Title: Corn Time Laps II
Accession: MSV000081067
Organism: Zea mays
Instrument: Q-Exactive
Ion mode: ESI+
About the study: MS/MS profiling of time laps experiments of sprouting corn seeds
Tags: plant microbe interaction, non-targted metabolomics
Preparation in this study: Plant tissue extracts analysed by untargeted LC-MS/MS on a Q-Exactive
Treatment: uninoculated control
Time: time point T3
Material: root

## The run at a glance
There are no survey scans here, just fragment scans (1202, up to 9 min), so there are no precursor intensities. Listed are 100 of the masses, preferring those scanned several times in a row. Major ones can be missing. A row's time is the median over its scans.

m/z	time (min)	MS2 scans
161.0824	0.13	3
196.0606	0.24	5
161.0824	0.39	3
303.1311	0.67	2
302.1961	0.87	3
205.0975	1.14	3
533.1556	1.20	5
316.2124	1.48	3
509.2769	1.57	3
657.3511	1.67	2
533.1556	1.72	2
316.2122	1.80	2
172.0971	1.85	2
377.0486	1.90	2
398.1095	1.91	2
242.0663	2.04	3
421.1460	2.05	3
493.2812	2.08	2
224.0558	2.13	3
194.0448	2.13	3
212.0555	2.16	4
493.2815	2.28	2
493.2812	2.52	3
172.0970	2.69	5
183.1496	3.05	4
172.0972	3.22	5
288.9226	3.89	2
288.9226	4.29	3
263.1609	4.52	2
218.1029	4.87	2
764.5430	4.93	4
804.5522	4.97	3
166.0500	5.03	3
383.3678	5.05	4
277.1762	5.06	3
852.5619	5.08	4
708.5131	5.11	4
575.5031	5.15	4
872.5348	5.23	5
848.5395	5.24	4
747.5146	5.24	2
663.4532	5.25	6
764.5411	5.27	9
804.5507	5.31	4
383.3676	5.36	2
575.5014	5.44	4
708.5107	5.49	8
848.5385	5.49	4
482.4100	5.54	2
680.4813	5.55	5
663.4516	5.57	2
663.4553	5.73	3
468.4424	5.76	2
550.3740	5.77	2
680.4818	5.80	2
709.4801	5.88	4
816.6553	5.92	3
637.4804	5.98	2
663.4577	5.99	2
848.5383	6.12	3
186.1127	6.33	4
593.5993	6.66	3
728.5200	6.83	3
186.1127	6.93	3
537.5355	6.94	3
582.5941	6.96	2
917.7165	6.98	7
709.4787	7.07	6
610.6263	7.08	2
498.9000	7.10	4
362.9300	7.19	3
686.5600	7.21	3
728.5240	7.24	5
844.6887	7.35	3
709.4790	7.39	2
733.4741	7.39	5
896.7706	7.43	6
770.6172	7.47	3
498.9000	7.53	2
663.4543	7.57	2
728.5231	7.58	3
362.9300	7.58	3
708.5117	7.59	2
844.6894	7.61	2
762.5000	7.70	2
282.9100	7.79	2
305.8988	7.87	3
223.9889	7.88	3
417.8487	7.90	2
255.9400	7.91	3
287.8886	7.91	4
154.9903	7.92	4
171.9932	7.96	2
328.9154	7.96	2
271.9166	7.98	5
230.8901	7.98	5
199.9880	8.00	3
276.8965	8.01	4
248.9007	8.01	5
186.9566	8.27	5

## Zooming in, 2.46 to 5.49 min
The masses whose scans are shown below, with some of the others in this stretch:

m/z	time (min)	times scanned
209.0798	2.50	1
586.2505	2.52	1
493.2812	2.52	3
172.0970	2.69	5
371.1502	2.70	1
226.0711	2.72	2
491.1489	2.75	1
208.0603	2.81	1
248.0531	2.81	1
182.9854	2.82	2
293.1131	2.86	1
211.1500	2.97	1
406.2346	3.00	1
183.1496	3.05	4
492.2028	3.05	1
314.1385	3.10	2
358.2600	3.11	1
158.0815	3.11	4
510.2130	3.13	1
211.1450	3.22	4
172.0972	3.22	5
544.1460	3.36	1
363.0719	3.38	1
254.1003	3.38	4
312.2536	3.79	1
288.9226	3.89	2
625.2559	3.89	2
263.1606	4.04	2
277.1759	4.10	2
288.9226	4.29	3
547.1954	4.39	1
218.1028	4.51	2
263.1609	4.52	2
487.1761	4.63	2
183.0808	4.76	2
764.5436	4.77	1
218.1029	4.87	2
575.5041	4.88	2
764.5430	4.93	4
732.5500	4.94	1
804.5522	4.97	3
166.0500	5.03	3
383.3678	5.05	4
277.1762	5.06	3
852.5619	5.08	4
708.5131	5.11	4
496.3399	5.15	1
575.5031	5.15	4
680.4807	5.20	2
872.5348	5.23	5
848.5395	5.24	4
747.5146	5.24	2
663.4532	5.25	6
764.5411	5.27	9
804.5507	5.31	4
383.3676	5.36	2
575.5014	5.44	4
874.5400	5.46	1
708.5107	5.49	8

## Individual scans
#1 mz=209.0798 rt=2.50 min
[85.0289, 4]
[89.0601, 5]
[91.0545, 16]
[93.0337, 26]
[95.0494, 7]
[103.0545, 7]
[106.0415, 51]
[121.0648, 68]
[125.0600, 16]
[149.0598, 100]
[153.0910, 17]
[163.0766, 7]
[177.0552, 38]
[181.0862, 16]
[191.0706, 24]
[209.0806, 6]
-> Fragments: 191.0706 C11H11O3+, 177.0552 C10H9O3+, 149.0598 C9H9O2+, 121.0648 C8H9O+, 93.0337 C6H5O+, 91.0545 C7H7+. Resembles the [M+H-H2O]+ spectrum of Vanylglycol (COc1cc(C(O)CO)ccc1O, m/z 167.0703); the precursor differs by +C2H2O. 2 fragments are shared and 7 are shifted. That gives C11H13O4+. Treat the relationship as a lead only.

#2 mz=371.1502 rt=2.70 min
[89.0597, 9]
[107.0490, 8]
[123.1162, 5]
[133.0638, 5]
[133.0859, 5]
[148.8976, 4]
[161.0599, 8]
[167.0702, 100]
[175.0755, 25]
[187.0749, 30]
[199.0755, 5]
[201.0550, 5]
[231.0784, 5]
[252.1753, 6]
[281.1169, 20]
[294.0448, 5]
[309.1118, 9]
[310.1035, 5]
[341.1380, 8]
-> Assigned product ions: 187.0749 C12H11O2+, 167.0702 C9H11O3+. Ion formula C21H23O6+; adduct and structure open. Confidence 0.97.

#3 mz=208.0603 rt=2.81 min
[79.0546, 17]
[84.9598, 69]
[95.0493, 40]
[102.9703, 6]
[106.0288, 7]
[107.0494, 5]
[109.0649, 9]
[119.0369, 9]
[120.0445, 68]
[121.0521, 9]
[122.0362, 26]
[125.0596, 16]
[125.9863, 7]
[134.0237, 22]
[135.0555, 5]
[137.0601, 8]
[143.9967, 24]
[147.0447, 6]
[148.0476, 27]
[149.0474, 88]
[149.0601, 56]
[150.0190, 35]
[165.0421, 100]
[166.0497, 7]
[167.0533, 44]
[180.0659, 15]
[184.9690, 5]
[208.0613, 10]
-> Fragment formulas: 150.0190 C7H4NO3+, 149.0601 C9H9O2+, 120.0445 C7H6NO+, 95.0493 C6H7O+. Tentative composition C10H10NO4+. Confidence 0.69.

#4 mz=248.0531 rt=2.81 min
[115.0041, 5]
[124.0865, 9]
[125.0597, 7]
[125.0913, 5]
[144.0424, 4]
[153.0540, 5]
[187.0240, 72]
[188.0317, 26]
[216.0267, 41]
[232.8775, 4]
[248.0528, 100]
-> Tentatively HDMBOA, COc1ccc2c(c1)OC(O)C(=O)N2OC (C10H11NO5, [M+Na]+). Another ion of the same compound would help confirm this. Confidence 0.61.

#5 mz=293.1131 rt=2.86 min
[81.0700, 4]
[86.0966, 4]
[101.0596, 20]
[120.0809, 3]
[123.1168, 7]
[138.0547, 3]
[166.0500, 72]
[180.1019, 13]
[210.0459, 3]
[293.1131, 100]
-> Formula candidates: C14H17N2O5+ 0.85. The first would be C14H16N2O5 as [M+H]+. By mass alone: 123.1168 C9H15+, 86.0966 C5H12N+, 81.0700 C6H9+.

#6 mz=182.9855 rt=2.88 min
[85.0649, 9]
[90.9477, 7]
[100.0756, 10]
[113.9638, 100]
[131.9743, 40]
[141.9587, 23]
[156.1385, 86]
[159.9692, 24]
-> Reads as inorganic or metal-containing ion. Confidence 0.80.

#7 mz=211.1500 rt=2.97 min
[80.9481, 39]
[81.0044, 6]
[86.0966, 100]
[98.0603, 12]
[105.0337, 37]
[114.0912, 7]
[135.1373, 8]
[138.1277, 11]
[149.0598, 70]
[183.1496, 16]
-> Not annotated.

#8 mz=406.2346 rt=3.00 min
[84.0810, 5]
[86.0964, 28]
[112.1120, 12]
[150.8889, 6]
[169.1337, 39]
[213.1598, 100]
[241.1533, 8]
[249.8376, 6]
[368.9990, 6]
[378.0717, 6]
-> Likely formula C21H31N3O5 ([M+H]+, ion C21H32N3O5+). A better scan would help confirm this. Confidence 0.87.

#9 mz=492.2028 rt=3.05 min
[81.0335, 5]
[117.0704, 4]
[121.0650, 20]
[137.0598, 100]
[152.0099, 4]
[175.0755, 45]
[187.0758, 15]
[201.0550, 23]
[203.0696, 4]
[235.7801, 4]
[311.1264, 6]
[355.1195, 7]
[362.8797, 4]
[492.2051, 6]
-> Tentative composition C28H30NO7+. Confidence 0.83.

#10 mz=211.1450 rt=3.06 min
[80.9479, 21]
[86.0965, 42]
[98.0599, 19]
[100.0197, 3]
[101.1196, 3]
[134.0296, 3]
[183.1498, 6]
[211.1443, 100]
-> [M+H]+ of C11H18N2O2; a weak lead is Cyclo(proline-leucine), CC(C)CC1NC(=O)C2CCCN2C1=O or something close to it. Confidence 0.53.
Chance of each structure for C11H18N2O2 [M+H]+: 0.43 Cyclo(proline-leucine), CC(C)CC1NC(=O)C2CCCN2C1=O; 0.57 other

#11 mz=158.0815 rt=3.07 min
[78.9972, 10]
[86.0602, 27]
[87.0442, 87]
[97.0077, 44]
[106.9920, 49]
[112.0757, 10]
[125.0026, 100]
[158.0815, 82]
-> Assigned product ions: 112.0757 C6H10NO+, 87.0442 C4H7O2+, 86.0602 C4H8NO+. Tentative composition C7H12NO3+.

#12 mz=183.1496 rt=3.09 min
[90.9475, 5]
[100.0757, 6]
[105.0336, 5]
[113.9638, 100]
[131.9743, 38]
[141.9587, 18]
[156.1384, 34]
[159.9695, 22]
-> Ion formula C10H19N2O+; adduct and structure open. A better scan would help confirm this. Some main peaks are unassigned, so the spectrum may be mixed.

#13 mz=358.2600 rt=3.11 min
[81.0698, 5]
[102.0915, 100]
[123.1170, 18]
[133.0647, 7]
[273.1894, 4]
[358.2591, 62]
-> Assigned ions: 133.0647 C9H9O+, 123.1170 C9H15+, 102.0915 C5H12NO+. Tentative composition C19H36NO5+. Confidence 0.61.
Chance of each structure for C19H35NO5 [M+H]+: 0.12 CCCCOC(=O)CCC(=O)OC1CC(C)(C)N(CCO)C(C)(C)C1 (in silico); 0.88 other

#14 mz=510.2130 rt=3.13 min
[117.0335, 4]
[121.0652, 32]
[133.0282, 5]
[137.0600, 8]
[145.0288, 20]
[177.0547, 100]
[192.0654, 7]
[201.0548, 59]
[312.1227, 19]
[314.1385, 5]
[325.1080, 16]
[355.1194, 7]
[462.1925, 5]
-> Likely Erythro-canabisine H, COc1cc(C(O)C(CO)Oc2ccc(C=CC(=O)NCCc3ccc(O)cc3)cc2OC)ccc1O (C28H31NO8, [M+H]+). Confidence 0.75.
Chance of each structure for C28H31NO8 [M+H]+: 0.75 Erythro-canabisine H, COc1cc(C(O)C(CO)Oc2ccc(C=CC(=O)NCCc3ccc(O)cc3)cc2OC)ccc1O; 0.25 other

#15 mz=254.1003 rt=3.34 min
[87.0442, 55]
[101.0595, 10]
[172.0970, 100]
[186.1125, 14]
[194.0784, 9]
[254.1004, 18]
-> Tentatively 2-[acetyl(2-acetyloxyethyl)amino]ethyl acetate, CC(=O)OCCN(CCOC(C)=O)C(C)=O (C10H17NO5, [M+Na]+). Confidence 0.65.
Chance of each structure for C10H17NO5 [M+Na]+: 0.65 2-[acetyl(2-acetyloxyethyl)amino]ethyl acetate, CC(=O)OCCN(CCOC(C)=O)C(C)=O; 0.35 other

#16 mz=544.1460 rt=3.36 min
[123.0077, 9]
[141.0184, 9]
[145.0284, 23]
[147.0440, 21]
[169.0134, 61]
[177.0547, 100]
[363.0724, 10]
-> Likely formula C26H22O12 ([M+NH4]+, ion C26H26NO12+). Confidence 0.74.

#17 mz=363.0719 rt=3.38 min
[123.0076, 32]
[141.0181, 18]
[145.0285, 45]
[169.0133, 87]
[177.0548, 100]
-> Peaks explained: 177.0548 C10H9O3+, 169.0133 C7H5O5+, 145.0285 C9H5O2+, 141.0181 C6H5O4+. Likely formula C17H14O9 ([M+H]+, ion C17H15O9+). Confidence 0.81.

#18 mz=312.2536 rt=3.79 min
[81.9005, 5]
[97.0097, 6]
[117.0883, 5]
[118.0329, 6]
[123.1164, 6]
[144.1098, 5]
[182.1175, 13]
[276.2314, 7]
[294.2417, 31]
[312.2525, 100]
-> Fragments: 294.2417 C18H32NO2+, 276.2314 C18H30NO+, 182.1175 C10H16NO2+, 123.1164 C9H15+. Ion formula C18H34NO3+; adduct and structure open. Confidence 0.96.

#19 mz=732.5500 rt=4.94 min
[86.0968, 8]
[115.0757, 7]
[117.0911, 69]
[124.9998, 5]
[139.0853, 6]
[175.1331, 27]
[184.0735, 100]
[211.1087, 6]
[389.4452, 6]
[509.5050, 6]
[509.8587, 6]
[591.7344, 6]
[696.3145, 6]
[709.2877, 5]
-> PC 32:1, C40H78NO8P, [M+H]+; phosphatidylcholine by its class-specific fragments.

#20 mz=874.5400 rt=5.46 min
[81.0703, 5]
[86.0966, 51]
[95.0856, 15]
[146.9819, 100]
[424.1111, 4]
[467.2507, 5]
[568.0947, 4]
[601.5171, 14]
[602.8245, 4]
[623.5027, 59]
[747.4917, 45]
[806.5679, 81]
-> Ion formula C43H82NNaO13P+; adduct and structure open. Another ion of the same compound would help confirm this. Confidence 0.94.

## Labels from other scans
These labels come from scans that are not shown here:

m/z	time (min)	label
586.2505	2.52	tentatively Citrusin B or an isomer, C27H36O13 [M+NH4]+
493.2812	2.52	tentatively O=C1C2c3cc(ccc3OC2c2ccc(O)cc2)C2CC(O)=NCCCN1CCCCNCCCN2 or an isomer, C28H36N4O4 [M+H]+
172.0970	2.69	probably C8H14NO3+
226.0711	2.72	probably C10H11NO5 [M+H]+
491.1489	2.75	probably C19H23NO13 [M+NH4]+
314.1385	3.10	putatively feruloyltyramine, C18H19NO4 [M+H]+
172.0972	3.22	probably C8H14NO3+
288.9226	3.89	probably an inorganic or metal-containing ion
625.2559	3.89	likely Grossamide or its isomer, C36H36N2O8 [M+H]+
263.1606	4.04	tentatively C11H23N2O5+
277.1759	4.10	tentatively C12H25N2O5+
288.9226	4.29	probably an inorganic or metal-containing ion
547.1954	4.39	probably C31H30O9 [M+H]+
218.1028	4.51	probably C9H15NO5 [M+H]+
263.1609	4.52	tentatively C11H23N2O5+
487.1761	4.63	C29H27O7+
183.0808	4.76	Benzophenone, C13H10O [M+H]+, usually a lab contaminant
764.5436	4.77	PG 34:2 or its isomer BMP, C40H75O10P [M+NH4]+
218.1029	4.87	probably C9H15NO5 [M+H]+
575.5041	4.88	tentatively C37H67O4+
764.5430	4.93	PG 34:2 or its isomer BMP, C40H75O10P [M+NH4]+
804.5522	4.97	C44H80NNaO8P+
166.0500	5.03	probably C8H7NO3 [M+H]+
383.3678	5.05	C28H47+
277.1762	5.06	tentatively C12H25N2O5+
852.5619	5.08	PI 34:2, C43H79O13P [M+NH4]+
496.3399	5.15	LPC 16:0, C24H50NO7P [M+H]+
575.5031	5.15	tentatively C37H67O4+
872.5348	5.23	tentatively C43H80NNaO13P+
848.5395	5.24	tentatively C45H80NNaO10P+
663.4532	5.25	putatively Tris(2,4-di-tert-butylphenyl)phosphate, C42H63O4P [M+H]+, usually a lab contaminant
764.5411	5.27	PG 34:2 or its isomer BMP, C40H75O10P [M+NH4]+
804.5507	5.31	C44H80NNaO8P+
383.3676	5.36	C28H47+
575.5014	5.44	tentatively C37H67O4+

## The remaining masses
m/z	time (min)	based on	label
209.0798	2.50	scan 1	C11H13O4+
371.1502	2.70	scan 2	C21H23O6+
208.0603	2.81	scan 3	tentatively C10H10NO4+
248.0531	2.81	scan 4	tentatively HDMBOA, C10H11NO5 [M+Na]+
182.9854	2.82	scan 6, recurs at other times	probably an inorganic or metal-containing ion (perhaps background, or a peak's tail)
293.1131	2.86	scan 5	unlabelled
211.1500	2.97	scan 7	unlabelled
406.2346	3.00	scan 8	probably C21H31N3O5 [M+H]+
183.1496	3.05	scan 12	probably C10H19N2O+ (the spectrum may be mixed)
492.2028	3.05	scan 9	tentatively C28H30NO7+
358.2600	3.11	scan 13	tentatively C19H36NO5+
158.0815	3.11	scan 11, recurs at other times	tentatively C7H12NO3+ (perhaps background, or a peak's tail)
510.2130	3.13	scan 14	likely Erythro-canabisine H, C28H31NO8 [M+H]+
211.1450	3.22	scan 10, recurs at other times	tentatively Cyclo(proline-leucine) or an isomer, C11H18N2O2 [M+H]+ (perhaps background, or a peak's tail)
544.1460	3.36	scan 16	probably C26H22O12 [M+NH4]+
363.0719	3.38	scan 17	probably C17H14O9 [M+H]+
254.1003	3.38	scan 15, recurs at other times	tentatively 2-[acetyl(2-acetyloxyethyl)amino]ethyl acetate, C10H17NO5 [M+Na]+, usually a lab contaminant (perhaps background, or a peak's tail)
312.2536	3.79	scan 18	C18H34NO3+
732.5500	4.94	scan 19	PC 32:1, C40H78NO8P [M+H]+
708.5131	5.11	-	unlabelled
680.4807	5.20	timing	probably [M+NH4]+ of the molecule that gives 663.4532 (putatively Tris(2,4-di-tert-butylphenyl)phosphate), usually a lab contaminant
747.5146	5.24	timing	probably [M+H]+ of the molecule that gives 764.5411 (PG 34:2 or its isomer BMP)
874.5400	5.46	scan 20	probably C43H82NNaO13P+
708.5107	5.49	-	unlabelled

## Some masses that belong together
- At 5.25 min, 2 masses probably come from one molecule, putatively Tris(2,4-di-tert-butylphenyl)phosphate (C42H63O4P), usually a lab contaminant: 663.4532 [M+H]+ and 680.4807 [M+NH4]+.
- At 5.27 min, 2 masses probably come from one molecule, PG 34:2 or its isomer BMP (C40H75O10P): 764.5411 [M+NH4]+ and 747.5146 [M+H]+.